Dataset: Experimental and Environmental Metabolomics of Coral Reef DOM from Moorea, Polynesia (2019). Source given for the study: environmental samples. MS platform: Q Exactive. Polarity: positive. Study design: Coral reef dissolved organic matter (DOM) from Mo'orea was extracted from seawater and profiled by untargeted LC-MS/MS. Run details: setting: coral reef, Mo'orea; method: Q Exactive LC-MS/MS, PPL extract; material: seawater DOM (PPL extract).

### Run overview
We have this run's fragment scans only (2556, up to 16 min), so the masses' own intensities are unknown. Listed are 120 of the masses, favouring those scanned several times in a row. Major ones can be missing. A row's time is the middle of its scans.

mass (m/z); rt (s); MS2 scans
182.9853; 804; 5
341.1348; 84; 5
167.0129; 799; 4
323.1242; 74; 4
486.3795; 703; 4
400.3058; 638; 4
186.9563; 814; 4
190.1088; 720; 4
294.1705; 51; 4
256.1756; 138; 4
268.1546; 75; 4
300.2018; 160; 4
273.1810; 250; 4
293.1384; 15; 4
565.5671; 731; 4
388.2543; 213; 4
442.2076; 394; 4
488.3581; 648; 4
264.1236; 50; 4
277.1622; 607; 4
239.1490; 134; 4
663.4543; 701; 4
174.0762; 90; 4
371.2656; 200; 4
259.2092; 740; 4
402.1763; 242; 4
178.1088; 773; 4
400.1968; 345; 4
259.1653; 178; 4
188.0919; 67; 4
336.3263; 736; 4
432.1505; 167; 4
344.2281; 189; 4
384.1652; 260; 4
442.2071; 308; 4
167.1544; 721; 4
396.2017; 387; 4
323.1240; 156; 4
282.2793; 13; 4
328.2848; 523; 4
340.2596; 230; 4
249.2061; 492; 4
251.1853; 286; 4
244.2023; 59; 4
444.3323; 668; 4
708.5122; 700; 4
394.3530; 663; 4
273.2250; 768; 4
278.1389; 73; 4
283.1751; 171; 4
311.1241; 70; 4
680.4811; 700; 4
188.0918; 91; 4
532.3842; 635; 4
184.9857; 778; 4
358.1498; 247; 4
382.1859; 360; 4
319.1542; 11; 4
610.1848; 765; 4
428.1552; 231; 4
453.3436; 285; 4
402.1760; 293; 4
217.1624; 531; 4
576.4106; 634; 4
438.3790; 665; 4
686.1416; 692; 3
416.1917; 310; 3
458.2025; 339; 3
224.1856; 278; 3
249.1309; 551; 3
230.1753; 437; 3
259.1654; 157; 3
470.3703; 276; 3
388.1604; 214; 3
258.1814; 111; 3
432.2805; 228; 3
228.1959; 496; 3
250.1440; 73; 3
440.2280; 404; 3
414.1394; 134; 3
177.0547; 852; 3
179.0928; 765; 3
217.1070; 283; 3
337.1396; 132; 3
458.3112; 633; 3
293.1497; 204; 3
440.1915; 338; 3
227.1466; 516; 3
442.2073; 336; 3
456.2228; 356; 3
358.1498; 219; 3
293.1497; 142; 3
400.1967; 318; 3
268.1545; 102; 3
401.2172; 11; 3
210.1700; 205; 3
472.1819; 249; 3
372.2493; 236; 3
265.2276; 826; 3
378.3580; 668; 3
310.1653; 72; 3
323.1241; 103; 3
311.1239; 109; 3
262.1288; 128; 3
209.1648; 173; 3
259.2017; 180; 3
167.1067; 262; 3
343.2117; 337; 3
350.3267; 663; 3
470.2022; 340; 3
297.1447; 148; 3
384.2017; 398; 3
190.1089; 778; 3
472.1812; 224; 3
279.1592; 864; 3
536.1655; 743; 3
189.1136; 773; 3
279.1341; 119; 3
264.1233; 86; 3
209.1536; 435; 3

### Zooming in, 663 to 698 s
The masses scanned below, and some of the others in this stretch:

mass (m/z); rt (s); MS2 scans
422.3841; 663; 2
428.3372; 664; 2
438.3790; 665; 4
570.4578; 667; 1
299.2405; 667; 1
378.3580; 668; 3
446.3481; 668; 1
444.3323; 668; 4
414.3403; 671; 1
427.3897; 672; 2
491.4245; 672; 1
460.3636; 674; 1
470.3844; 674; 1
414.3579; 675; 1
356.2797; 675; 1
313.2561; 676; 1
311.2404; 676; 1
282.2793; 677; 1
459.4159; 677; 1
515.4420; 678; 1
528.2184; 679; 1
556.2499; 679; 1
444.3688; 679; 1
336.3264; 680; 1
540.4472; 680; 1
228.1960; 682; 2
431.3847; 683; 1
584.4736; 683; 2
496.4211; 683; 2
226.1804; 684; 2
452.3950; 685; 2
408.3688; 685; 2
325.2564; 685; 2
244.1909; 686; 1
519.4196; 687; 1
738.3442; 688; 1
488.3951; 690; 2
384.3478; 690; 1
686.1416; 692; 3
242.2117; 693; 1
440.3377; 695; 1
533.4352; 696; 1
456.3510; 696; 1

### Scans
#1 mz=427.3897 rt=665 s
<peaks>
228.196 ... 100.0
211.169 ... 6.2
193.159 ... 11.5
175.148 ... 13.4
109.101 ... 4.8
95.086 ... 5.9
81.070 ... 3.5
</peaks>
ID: Tentative composition C25H51N2O3+. Another ion of the same compound would help confirm this.

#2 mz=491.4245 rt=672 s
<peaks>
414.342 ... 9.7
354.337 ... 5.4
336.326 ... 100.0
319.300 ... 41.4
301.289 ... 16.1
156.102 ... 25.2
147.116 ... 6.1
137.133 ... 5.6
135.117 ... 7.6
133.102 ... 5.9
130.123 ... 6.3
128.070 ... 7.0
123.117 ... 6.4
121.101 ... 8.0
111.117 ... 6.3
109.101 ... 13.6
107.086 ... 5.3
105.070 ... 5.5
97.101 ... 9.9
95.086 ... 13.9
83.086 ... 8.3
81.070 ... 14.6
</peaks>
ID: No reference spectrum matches. No confident formula. Small ions: 156.102 C8H14NO2+, 109.101 C8H13+, 97.101 C7H13+, 95.086 C7H11+, 81.070 C6H9+.

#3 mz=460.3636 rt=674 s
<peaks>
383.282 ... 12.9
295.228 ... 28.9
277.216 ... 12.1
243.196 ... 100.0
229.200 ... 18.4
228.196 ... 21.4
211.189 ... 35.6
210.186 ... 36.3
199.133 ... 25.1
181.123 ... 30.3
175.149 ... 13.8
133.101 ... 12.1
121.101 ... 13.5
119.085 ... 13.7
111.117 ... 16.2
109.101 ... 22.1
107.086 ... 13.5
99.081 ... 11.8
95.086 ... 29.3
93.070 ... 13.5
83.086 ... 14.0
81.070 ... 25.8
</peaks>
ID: Fragments: 243.196 C14H27O3+, 210.186 C13H24NO+, 181.123 C11H17O2+. Tentative composition C25H50NO6+.

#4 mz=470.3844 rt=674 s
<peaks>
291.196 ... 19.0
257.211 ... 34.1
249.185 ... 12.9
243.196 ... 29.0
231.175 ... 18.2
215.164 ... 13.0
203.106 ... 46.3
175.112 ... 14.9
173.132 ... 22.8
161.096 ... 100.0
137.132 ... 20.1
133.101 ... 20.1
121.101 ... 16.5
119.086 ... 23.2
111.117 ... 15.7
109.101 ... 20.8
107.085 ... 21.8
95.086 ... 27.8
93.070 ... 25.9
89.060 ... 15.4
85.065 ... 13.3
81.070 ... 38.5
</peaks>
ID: Tentative composition C27H52NO5+. A better scan would help confirm this.

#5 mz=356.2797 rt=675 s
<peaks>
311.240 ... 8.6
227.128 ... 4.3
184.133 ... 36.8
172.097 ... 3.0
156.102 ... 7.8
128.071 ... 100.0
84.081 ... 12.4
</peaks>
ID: Assigned product ions: 184.133 C10H18NO2+, 156.102 C8H14NO2+, 128.071 C6H10NO2+, 84.081 C5H10N+. C20H38NO4+; most likely C20H37NO4 as [M+H]+. No structure assigned.

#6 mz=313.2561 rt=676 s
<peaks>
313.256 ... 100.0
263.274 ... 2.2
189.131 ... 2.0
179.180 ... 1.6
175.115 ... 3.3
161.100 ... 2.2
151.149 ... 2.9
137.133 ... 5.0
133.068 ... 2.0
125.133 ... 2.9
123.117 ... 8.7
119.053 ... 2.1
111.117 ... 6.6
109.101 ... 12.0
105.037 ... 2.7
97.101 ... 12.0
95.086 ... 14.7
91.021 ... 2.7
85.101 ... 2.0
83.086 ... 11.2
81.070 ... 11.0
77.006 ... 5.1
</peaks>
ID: Fragment formulas: 109.101 C8H13+, 97.101 C7H13+, 95.086 C7H11+, 83.086 C6H11+. Tentative composition C19H37OS+.

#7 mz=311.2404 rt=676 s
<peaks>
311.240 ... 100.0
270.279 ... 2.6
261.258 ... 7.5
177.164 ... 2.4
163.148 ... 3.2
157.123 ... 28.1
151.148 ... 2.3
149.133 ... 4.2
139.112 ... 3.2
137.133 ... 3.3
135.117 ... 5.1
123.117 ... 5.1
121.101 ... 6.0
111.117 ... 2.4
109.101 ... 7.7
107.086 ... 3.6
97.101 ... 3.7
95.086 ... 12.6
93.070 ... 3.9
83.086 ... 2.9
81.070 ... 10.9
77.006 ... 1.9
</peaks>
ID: Tentative composition C19H35OS+. A better scan would help confirm this.

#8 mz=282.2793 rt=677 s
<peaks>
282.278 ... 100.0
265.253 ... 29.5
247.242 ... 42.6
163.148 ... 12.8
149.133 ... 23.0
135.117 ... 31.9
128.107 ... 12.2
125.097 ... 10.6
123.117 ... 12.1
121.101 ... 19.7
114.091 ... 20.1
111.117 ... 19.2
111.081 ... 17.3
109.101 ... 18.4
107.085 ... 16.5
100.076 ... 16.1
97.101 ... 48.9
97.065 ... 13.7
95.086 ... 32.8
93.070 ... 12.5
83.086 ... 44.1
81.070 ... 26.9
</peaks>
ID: Peaks explained: 247.242 C18H31+, 97.101 C7H13+, 83.086 C6H11+. Tentatively the lipid FA 18:1 amide (C18H35NO, [M+H]+).

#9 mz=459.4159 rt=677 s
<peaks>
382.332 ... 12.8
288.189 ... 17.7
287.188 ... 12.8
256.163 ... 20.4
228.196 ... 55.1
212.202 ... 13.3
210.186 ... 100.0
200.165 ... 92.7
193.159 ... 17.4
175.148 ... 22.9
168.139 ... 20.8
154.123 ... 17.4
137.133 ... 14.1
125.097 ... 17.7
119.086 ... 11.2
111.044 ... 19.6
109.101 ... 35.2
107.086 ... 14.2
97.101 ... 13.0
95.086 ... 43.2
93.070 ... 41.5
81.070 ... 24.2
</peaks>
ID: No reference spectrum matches. Candidate ion formulas, none certain: C26H55N2O4+ 0.22. Small ions: 168.139 C10H18NO+, 109.101 C8H13+, 95.086 C7H11+, 93.070 C7H9+, 81.070 C6H9+.

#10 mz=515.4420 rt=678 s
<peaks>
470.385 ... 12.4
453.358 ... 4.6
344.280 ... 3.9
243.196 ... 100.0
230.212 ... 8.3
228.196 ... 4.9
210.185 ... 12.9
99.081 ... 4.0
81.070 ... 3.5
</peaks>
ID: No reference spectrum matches. Candidate ion formulas, none certain: C29H59N2O5+ 0.65. Neutral losses: C2H7N to 470.385.

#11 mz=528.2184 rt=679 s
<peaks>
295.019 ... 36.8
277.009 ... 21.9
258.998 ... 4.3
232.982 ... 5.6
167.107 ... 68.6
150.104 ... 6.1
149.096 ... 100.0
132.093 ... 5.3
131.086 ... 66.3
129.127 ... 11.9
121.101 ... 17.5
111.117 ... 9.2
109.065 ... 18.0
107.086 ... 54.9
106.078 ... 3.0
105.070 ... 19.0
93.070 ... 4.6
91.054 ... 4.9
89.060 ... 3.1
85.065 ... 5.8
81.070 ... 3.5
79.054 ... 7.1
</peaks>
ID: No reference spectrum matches. Candidate ion formulas, none certain: C23H34N3O11+ 0.43. Small ions: 167.107 C10H15O2+, 149.096 C10H13O+, 131.086 C10H11+, 107.086 C8H11+, 105.070 C8H9+.

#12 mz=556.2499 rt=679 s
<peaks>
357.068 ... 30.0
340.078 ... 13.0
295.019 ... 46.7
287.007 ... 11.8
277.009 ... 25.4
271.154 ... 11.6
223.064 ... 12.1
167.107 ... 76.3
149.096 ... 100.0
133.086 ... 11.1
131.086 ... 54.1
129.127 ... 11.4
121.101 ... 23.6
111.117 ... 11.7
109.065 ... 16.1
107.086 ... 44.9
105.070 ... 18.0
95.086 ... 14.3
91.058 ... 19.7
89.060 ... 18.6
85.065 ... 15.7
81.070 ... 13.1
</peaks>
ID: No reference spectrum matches. No confident formula. Small ions: 167.107 C10H15O2+, 149.096 C10H13O+, 131.086 C10H11+, 121.101 C9H13+, 107.086 C8H11+.

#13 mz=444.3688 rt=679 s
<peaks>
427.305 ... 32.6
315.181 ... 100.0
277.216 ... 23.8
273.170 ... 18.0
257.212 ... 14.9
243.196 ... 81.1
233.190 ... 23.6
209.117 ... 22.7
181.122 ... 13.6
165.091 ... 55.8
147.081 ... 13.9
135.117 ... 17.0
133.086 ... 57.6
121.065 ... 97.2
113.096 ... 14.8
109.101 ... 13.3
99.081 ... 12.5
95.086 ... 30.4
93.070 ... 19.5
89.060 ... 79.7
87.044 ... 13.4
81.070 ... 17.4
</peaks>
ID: Fragment formulas: 243.196 C14H27O3+, 165.091 C10H13O2+, 121.065 C8H9O+. Tentative composition C25H50NO5+.

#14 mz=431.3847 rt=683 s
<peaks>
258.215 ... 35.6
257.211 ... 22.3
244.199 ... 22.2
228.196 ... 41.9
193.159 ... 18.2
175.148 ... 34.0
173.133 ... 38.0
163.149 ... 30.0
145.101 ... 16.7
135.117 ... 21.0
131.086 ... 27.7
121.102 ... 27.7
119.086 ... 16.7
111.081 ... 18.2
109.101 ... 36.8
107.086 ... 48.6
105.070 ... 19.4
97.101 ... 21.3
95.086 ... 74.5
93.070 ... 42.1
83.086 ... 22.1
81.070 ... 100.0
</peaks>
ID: Tentative composition C24H51N2O4+. Another ion of the same compound would help confirm this.

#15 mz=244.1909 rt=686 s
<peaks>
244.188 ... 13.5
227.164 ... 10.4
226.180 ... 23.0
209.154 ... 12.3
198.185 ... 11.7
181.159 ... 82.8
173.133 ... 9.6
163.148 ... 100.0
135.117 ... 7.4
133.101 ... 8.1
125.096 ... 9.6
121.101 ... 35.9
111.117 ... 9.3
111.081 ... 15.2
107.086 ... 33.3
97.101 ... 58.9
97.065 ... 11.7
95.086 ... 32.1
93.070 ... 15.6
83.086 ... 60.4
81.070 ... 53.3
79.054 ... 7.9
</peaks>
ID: The ion is C13H26NO3+.

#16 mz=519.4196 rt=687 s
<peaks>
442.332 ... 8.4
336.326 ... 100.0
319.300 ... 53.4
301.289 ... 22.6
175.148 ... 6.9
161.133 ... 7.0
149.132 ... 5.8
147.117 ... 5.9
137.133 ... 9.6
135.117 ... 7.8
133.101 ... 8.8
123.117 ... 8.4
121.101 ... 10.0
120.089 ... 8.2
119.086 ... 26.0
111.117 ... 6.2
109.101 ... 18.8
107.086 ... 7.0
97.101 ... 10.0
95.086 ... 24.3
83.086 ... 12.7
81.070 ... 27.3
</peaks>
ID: Peaks explained: 336.326 C22H42NO+, 119.086 C9H11+, 81.070 C6H9+. Tentative composition C28H59N2O4S+.

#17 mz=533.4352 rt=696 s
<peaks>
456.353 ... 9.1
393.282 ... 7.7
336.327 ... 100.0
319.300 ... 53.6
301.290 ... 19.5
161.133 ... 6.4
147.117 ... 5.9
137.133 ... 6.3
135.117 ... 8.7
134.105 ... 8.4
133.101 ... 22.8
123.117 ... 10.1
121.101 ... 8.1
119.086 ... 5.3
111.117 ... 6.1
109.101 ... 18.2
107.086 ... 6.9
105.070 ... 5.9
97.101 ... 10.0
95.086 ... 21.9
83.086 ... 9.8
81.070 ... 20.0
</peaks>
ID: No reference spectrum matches. No confident formula. Small ions: 133.101 C10H13+, 123.117 C9H15+, 109.101 C8H13+, 95.086 C7H11+, 81.070 C6H9+.

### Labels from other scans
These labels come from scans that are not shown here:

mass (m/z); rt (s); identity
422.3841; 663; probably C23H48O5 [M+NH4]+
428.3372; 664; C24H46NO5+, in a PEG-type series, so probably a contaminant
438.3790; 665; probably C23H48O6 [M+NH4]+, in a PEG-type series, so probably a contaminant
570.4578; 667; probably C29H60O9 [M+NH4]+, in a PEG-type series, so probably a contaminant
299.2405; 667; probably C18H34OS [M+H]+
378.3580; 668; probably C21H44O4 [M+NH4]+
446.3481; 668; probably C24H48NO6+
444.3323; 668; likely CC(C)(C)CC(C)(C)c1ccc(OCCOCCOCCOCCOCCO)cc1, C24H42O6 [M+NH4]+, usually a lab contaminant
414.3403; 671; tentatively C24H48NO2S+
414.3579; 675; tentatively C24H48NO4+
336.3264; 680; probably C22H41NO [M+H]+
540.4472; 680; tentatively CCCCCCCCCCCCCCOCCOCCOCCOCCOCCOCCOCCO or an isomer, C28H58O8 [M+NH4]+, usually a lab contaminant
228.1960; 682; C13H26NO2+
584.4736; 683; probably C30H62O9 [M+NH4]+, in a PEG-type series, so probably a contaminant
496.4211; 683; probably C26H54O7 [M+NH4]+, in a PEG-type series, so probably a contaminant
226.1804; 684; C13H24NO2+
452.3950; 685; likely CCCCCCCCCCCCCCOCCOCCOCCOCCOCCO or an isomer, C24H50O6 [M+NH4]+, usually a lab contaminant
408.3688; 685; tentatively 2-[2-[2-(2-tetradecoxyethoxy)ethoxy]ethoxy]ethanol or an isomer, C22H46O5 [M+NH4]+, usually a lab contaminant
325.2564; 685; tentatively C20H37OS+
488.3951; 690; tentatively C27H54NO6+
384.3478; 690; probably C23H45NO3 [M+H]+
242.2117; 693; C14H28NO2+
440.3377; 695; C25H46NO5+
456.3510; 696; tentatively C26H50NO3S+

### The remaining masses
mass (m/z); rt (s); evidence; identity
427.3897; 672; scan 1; tentatively C25H51N2O3+
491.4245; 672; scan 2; unknown
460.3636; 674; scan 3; tentatively C25H50NO6+
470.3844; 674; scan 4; tentatively C27H52NO5+
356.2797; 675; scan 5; probably C20H37NO4 [M+H]+, in a PEG-type series, so probably a contaminant
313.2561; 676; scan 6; tentatively C19H37OS+
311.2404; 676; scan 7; tentatively C19H35OS+
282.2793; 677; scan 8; tentatively FA 18:1 amide, C18H35NO [M+H]+, usually a lab contaminant
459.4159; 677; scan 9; unknown
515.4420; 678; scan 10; unknown
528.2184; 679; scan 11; unknown
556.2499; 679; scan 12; unknown
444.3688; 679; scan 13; tentatively C25H50NO5+
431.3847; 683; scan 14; tentatively C24H51N2O4+
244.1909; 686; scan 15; C13H26NO3+
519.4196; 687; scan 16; tentatively C28H59N2O4S+
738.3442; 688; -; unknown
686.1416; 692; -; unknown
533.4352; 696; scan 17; unknown